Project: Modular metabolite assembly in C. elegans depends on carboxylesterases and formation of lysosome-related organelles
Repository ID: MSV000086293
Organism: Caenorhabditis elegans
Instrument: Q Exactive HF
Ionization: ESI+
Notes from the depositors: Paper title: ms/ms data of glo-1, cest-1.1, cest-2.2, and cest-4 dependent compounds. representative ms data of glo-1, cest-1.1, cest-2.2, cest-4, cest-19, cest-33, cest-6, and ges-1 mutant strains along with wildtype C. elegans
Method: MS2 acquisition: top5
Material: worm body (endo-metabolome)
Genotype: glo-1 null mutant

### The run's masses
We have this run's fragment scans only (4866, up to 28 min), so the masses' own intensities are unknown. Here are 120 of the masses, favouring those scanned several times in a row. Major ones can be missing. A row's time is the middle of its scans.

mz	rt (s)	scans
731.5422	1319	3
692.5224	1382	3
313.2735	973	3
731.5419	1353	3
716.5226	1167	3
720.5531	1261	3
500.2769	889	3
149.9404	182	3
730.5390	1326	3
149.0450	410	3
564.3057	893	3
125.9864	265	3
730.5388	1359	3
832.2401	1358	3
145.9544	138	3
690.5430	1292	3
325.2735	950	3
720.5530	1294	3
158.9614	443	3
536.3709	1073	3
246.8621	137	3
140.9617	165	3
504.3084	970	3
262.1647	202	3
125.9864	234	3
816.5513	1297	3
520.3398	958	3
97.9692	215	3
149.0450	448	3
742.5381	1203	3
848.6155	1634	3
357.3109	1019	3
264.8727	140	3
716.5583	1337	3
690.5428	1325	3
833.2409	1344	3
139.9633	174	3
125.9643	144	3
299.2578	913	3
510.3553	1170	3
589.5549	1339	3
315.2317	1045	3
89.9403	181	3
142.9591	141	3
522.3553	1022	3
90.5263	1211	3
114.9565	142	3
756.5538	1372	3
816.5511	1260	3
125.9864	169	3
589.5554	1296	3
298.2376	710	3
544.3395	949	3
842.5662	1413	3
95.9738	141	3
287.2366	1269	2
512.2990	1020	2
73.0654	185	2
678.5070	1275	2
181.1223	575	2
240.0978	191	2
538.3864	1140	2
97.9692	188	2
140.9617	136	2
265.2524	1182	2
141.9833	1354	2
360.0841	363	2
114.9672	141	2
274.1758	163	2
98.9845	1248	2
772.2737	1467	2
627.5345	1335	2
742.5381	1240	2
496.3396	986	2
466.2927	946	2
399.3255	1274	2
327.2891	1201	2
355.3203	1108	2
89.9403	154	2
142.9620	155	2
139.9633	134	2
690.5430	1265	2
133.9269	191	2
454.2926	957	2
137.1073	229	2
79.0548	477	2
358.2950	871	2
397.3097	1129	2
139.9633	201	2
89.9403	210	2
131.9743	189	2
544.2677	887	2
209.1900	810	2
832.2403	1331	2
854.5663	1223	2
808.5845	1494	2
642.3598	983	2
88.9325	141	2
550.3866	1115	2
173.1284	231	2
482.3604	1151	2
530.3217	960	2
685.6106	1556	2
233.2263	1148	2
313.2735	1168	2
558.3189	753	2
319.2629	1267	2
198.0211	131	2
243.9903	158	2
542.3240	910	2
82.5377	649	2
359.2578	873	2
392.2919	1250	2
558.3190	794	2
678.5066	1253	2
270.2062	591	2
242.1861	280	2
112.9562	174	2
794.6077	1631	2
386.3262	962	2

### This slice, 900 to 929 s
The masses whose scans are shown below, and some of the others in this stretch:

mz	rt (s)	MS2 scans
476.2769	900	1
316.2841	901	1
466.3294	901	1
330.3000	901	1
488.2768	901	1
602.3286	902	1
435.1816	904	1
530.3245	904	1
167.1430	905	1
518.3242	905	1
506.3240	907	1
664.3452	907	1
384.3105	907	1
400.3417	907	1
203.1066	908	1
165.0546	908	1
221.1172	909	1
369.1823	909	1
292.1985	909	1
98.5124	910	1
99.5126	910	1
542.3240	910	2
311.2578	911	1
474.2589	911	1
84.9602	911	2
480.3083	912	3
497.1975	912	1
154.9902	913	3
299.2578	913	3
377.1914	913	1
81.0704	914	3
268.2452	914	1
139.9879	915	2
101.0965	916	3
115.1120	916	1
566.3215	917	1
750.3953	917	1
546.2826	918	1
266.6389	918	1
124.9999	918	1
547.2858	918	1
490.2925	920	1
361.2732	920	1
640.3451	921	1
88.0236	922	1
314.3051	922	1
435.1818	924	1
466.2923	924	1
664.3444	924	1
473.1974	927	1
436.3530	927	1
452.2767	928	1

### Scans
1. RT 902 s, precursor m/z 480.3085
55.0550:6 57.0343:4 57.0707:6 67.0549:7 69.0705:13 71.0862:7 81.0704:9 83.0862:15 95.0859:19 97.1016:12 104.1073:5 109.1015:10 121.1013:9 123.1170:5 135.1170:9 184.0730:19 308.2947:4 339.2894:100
Composition C23H47NO7P+; not identified further.

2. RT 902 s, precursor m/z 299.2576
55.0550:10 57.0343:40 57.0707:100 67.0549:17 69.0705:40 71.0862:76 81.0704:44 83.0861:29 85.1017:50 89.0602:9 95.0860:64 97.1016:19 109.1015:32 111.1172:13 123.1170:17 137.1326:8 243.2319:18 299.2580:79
Composition C18H35O3+; not identified further. (p = 1.00).
Annotated peaks:
- m/z 55.0550 C4H7+
- m/z 57.0343 C3H5O+
- m/z 57.0707 C4H9+
- m/z 67.0549 C5H7+
- m/z 69.0705 C5H9+
- m/z 71.0862 C5H11+
- m/z 81.0704 C6H9+
- m/z 83.0861 C6H11+
- m/z 85.1017 C6H13+
- m/z 95.0860 C7H11+
- m/z 97.1016 C7H13+
- m/z 109.1015 C8H13+ loss of C10H22O3
- m/z 111.1172 C8H15+ loss of C10H20O3
- m/z 123.1170 C9H15+ loss of C9H20O3
- m/z 137.1326 C10H17+ loss of C8H18O3
- m/z 243.2319 C15H31O2+ loss of C3H4O
- m/z 299.2580 precursor

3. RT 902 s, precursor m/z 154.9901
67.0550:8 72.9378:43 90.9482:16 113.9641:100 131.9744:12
Likely inorganic or metal-containing ion. (p = 0.80)

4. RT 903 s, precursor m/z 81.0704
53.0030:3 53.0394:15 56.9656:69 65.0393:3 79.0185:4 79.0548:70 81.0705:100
Losses from the precursor: C2H4 to 53.0394. Small ions: 79.0548 C6H7+.

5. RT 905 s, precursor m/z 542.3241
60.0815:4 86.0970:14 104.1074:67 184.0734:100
[M+H]+ of LPC 20:5, C28H48NO7P (rule-based lipid annotation). Double-bond position and branching are not determined.
Annotated peaks:
- m/z 60.0815 C3H10N+
- m/z 86.0970 C5H12N+
- m/z 104.1074 C5H14NO+
- m/z 184.0734 C5H15NO4P+

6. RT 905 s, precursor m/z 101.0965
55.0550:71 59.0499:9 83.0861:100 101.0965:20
C6H13O+; most likely C6H12O as [M+H]+. No structure assigned. (p = 0.89).
Possible structures for C6H12O [M+H]+ (probability):
- Ethyl isopropyl ketone, CCC(=O)C(C)C: 0.12
- Methyl isobutyl ketone, CC(=O)CC(C)C: 0.03
- not listed: 0.85
Annotated peaks:
- m/z 55.0550 C4H7+ loss of C2H6O
- m/z 59.0499 C3H7O+ loss of C3H6
- m/z 83.0861 C6H11+ loss of H2O
- m/z 101.0965 precursor

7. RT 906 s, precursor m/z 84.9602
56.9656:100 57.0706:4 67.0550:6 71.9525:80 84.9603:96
Likely inorganic or metal-containing ion. A better scan would help confirm this. (p = 0.77)

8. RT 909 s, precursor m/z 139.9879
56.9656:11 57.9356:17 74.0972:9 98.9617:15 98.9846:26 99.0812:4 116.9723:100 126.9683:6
Likely inorganic or metal-containing ion. (p = 0.80)

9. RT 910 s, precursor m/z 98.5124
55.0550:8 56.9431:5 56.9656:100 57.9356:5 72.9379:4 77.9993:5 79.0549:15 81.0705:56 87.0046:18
Unassigned.

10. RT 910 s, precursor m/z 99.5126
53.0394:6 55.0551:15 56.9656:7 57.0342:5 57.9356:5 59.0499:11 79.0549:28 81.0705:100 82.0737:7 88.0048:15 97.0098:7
Unknown.

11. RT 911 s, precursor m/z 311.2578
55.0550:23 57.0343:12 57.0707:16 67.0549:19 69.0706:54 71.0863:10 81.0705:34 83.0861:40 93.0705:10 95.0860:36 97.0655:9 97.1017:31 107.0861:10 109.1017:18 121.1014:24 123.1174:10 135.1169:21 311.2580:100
Composition C19H35O3+; not identified further. (p = 1.00). Class: Glycerolipids.
Annotated peaks:
- m/z 55.0550 C4H7+
- m/z 57.0343 C3H5O+
- m/z 57.0707 C4H9+
- m/z 67.0549 C5H7+
- m/z 69.0706 C5H9+
- m/z 71.0863 C5H11+
- m/z 81.0705 C6H9+
- m/z 83.0861 C6H11+
- m/z 93.0705 C7H9+
- m/z 95.0860 C7H11+
- m/z 97.0655 C6H9O+
- m/z 97.1017 C7H13+
- m/z 107.0861 C8H11+
- m/z 109.1017 C8H13+
- m/z 121.1014 C9H13+ loss of C10H22O3
- m/z 123.1174 C9H15+ loss of C10H20O3
- m/z 135.1169 C10H15+ loss of C9H20O3
- m/z 311.2580 precursor

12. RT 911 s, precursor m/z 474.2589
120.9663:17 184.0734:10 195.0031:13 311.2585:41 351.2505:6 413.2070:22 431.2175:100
Tentatively the lipid LPE 16:1 (C21H42NO7P, [M+Na]+). (p = 0.52).
Annotated peaks:
- m/z 195.0031 C3H9NaO6P+
- m/z 311.2585 C19H35O3+ loss of C2H7NNaO4P
- m/z 413.2070 C19H35NaO6P+ loss of C2H7NO
- m/z 431.2175 C19H37NaO7P+ loss of C2H5N

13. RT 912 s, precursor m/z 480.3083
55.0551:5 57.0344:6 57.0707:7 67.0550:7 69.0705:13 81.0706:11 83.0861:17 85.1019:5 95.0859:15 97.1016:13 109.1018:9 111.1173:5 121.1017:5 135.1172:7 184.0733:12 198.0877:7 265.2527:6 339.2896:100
Composition C23H47NO7P+; not identified further. (p = 1.00). Class: Glycerophospholipids.
Annotated peaks:
- m/z 55.0551 C4H7+
- m/z 57.0344 C3H5O+
- m/z 57.0707 C4H9+
- m/z 67.0550 C5H7+
- m/z 69.0705 C5H9+
- m/z 81.0706 C6H9+
- m/z 83.0861 C6H11+
- m/z 85.1019 C6H13+
- m/z 95.0859 C7H11+
- m/z 97.1016 C7H13+
- m/z 109.1018 C8H13+
- m/z 111.1173 C8H15+
- m/z 121.1017 C9H13+
- m/z 135.1172 C10H15+
- m/z 184.0733 C5H15NO4P+
- m/z 265.2527 C18H33O+
- m/z 339.2896 C21H39O3+ loss of C2H8NO4P

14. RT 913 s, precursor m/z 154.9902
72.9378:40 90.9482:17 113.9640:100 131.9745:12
Likely inorganic or metal-containing ion. (p = 0.80)

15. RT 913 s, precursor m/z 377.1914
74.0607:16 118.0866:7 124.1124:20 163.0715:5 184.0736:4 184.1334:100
Candidate ion formulas, none certain: C16H29N2O8+ 0.44. Small ions: 124.1124 C8H14N+, 118.0866 C5H12NO2+, 74.0607 C3H8NO+.

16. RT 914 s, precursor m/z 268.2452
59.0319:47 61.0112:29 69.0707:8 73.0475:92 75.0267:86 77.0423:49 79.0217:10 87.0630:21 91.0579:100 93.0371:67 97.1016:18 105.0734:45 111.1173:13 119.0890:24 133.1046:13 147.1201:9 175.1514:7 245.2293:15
No confident match or formula.

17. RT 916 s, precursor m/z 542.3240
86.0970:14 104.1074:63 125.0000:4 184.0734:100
Fragments are those of a lysophosphatidylcholine. Mass fits LPC 20:5, C28H48NO7P, as [M+H]+.
Annotated peaks:
- m/z 86.0970 C5H12N+
- m/z 104.1074 C5H14NO+
- m/z 125.0000 C2H6O4P+
- m/z 184.0734 C5H15NO4P+

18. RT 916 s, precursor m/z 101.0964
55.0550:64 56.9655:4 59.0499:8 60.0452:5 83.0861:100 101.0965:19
C6H13O+; most likely C6H12O as [M+H]+. No structure assigned. (p = 0.89).
Possible structures for C6H12O [M+H]+ (probability):
- Ethyl isopropyl ketone, CCC(=O)C(C)C: 0.12
- Methyl isobutyl ketone, CC(=O)CC(C)C: 0.03
- not listed: 0.85
Annotated peaks:
- m/z 55.0550 C4H7+ loss of C2H6O
- m/z 59.0499 C3H7O+ loss of C3H6
- m/z 83.0861 C6H11+ loss of H2O
- m/z 101.0965 precursor

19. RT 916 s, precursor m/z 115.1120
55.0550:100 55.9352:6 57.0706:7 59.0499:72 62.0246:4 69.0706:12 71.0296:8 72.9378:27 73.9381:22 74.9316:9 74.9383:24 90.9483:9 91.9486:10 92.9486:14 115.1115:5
C7H15O+; most likely C7H14O as [M+H]+. No structure assigned. (p = 0.85).
Possible structures for C7H14O [M+H]+ (probability):
- 5-Methyl-2-hexanone, CC(=O)CCC(C)C: 0.20
- Heptanal, CCCCCCC=O: 0.09
- 4-methyl-2-hexanone, CCC(C)CC(C)=O: 0.06
- 3-Heptanone, CCCCC(=O)CC: 0.05
- 5-Methylhexan-3-one, CCC(=O)CC(C)C: 0.03
- not listed: 0.57
Annotated peaks:
- m/z 55.0550 C4H7+ loss of C3H8O
- m/z 57.0706 C4H9+ loss of C3H6O
- m/z 59.0499 C3H7O+ loss of C4H8
- m/z 69.0706 C5H9+ loss of C2H6O
- m/z 115.1115 precursor

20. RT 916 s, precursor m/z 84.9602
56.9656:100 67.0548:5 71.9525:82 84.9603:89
Likely inorganic or metal-containing ion. A better scan would help confirm this. (p = 0.78)

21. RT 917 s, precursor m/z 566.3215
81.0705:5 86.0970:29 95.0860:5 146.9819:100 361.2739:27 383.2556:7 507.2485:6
Likely the lipid LPC 20:4 (C28H50NO7P, [M+Na]+). (p = 0.84).
Annotated peaks:
- m/z 81.0705 C6H9+
- m/z 86.0970 C5H12N+
- m/z 95.0860 C7H11+
- m/z 146.9819 C2H5NaO4P+
- m/z 361.2739 C21H38NaO3+

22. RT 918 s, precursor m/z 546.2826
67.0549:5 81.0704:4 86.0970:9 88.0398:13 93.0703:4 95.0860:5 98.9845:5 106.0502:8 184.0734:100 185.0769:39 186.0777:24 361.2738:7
Tentatively the lipid LPS 20:4 (C26H44NO9P, [M+H]+). (p = 0.66).
Annotated peaks:
- m/z 67.0549 C5H7+
- m/z 81.0704 C6H9+
- m/z 86.0970 C5H12N+
- m/z 88.0398 C3H6NO2+
- m/z 93.0703 C7H9+
- m/z 95.0860 C7H11+
- m/z 98.9845 H4O4P+
- m/z 106.0502 C3H8NO3+
- m/z 184.0734 C5H15NO4P+

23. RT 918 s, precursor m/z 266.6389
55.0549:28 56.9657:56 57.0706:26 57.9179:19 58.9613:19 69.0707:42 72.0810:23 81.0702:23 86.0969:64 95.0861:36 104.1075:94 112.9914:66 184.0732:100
Small ions: 57.0706 C4H9+, 55.0549 C4H7+.

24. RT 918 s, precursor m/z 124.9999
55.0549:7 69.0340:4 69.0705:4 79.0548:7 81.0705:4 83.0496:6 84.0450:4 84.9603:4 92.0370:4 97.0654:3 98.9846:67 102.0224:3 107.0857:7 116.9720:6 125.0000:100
Best ion formula, uncertain: C2H6O4P+. May be an in-source fragment. (p = 0.88).
Annotated peaks:
- m/z 98.9846 H4O4P+ loss of C2H2
- m/z 125.0000 precursor

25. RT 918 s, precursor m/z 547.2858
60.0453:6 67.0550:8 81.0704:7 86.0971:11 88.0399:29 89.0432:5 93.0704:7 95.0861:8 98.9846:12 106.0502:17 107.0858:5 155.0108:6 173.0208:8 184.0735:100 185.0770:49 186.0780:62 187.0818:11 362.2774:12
Small ions: 106.0502 C3H8NO3+, 95.0861 C7H11+, 93.0704 C7H9+, 88.0399 C3H6NO2+, 86.0971 C5H12N+, 81.0704 C6H9+, 67.0550 C5H7+.

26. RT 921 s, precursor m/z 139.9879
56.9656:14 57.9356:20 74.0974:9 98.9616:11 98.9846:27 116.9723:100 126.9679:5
Likely inorganic or metal-containing ion. (p = 0.80)

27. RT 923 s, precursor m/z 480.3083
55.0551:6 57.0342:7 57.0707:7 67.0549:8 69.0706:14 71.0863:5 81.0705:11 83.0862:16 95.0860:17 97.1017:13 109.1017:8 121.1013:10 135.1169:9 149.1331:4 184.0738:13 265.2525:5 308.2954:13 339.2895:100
Composition C23H47NO7P+; not identified further. (p = 1.00).
Annotated peaks:
- m/z 55.0551 C4H7+
- m/z 57.0342 C3H5O+
- m/z 57.0707 C4H9+
- m/z 67.0549 C5H7+
- m/z 69.0706 C5H9+
- m/z 71.0863 C5H11+
- m/z 81.0705 C6H9+
- m/z 83.0862 C6H11+
- m/z 95.0860 C7H11+
- m/z 97.1017 C7H13+
- m/z 109.1017 C8H13+
- m/z 121.1013 C9H13+
- m/z 135.1169 C10H15+
- m/z 149.1331 C11H17+
- m/z 184.0738 C5H15NO4P+
- m/z 308.2954 C20H38NO+ loss of C3H9O6P

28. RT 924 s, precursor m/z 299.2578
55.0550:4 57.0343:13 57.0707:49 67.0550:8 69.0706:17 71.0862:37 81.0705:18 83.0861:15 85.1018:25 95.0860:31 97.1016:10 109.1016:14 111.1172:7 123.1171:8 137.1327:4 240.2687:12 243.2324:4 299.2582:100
Likely the lipid MG 15:0 (C18H36O4, [M+H-H2O]+). (p = 0.81).
Annotated peaks:
- m/z 55.0550 C4H7+
- m/z 57.0343 C3H5O+
- m/z 57.0707 C4H9+
- m/z 67.0550 C5H7+
- m/z 69.0706 C5H9+
- m/z 71.0862 C5H11+
- m/z 81.0705 C6H9+
- m/z 83.0861 C6H11+
- m/z 85.1018 C6H13+
- m/z 95.0860 C7H11+
- m/z 97.1016 C7H13+
- m/z 109.1016 C8H13+ loss of C10H22O3
- m/z 111.1172 C8H15+ loss of C10H20O3
- m/z 123.1171 C9H15+ loss of C9H20O3
- m/z 137.1327 C10H17+ loss of C8H18O3
- m/z 243.2324 C15H31O2+ loss of C3H4O
- m/z 299.2582 precursor

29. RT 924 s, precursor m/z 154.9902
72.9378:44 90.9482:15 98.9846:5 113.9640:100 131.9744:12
Likely inorganic or metal-containing ion. (p = 0.80)

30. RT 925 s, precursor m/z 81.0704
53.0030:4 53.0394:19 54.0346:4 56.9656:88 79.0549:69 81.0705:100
Losses from the precursor: C2H4 to 53.0394. Small ions: 79.0549 C6H7+.

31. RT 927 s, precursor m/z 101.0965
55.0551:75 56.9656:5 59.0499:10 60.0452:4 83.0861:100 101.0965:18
C6H13O+; most likely C6H12O as [M+H]+. No structure assigned. (p = 0.88).
Possible structures for C6H12O [M+H]+ (probability):
- Ethyl isopropyl ketone, CCC(=O)C(C)C: 0.12
- Methyl isobutyl ketone, CC(=O)CC(C)C: 0.03
- not listed: 0.85
Annotated peaks:
- m/z 55.0551 C4H7+ loss of C2H6O
- m/z 59.0499 C3H7O+ loss of C3H6
- m/z 83.0861 C6H11+ loss of H2O
- m/z 101.0965 precursor

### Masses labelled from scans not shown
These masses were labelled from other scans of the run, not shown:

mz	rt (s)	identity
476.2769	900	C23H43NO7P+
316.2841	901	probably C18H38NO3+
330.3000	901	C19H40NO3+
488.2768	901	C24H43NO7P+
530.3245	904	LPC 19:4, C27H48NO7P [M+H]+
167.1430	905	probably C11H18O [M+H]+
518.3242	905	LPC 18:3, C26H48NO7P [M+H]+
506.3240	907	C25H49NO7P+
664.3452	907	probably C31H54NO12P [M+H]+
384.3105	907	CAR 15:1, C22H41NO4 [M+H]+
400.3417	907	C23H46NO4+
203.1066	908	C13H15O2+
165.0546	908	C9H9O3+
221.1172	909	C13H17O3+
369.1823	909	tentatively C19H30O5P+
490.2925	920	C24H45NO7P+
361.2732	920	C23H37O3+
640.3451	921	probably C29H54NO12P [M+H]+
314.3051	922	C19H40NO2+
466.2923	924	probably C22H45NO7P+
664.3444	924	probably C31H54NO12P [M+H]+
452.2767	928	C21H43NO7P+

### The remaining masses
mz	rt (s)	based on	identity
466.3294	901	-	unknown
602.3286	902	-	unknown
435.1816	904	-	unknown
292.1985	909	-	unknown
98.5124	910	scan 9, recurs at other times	unknown (perhaps background, or a peak's tail)
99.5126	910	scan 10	unknown
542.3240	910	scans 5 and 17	LPC 20:5, C28H48NO7P [M+H]+
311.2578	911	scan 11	C19H35O3+
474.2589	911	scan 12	tentatively LPE 16:1, C21H42NO7P [M+Na]+
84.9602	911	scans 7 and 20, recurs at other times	probably an inorganic or metal-containing ion (perhaps background, or a peak's tail)
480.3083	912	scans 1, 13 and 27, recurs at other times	probably C23H47NO7P+ (perhaps background, or a peak's tail)
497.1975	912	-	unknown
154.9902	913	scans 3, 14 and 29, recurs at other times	probably an inorganic or metal-containing ion (perhaps background, or a peak's tail)
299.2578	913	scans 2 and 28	likely MG 15:0, C18H36O4 [M+H-H2O]+
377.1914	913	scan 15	unknown
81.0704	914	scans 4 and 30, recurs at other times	unknown (perhaps background, or a peak's tail)
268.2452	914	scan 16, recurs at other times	unknown (perhaps background, or a peak's tail)
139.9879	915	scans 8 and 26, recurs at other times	probably an inorganic or metal-containing ion (perhaps background, or a peak's tail)
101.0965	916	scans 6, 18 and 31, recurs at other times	probably C6H12O [M+H]+ (perhaps background, or a peak's tail)
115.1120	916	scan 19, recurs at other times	probably C7H14O [M+H]+ (perhaps background, or a peak's tail)
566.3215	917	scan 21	likely LPC 20:4, C28H50NO7P [M+Na]+
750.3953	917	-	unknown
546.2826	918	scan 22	tentatively LPS 20:4, C26H44NO9P [M+H]+
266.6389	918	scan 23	unknown
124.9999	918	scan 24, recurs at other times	tentatively C2H6O4P+ (perhaps background, or a peak's tail)
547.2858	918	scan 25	unknown
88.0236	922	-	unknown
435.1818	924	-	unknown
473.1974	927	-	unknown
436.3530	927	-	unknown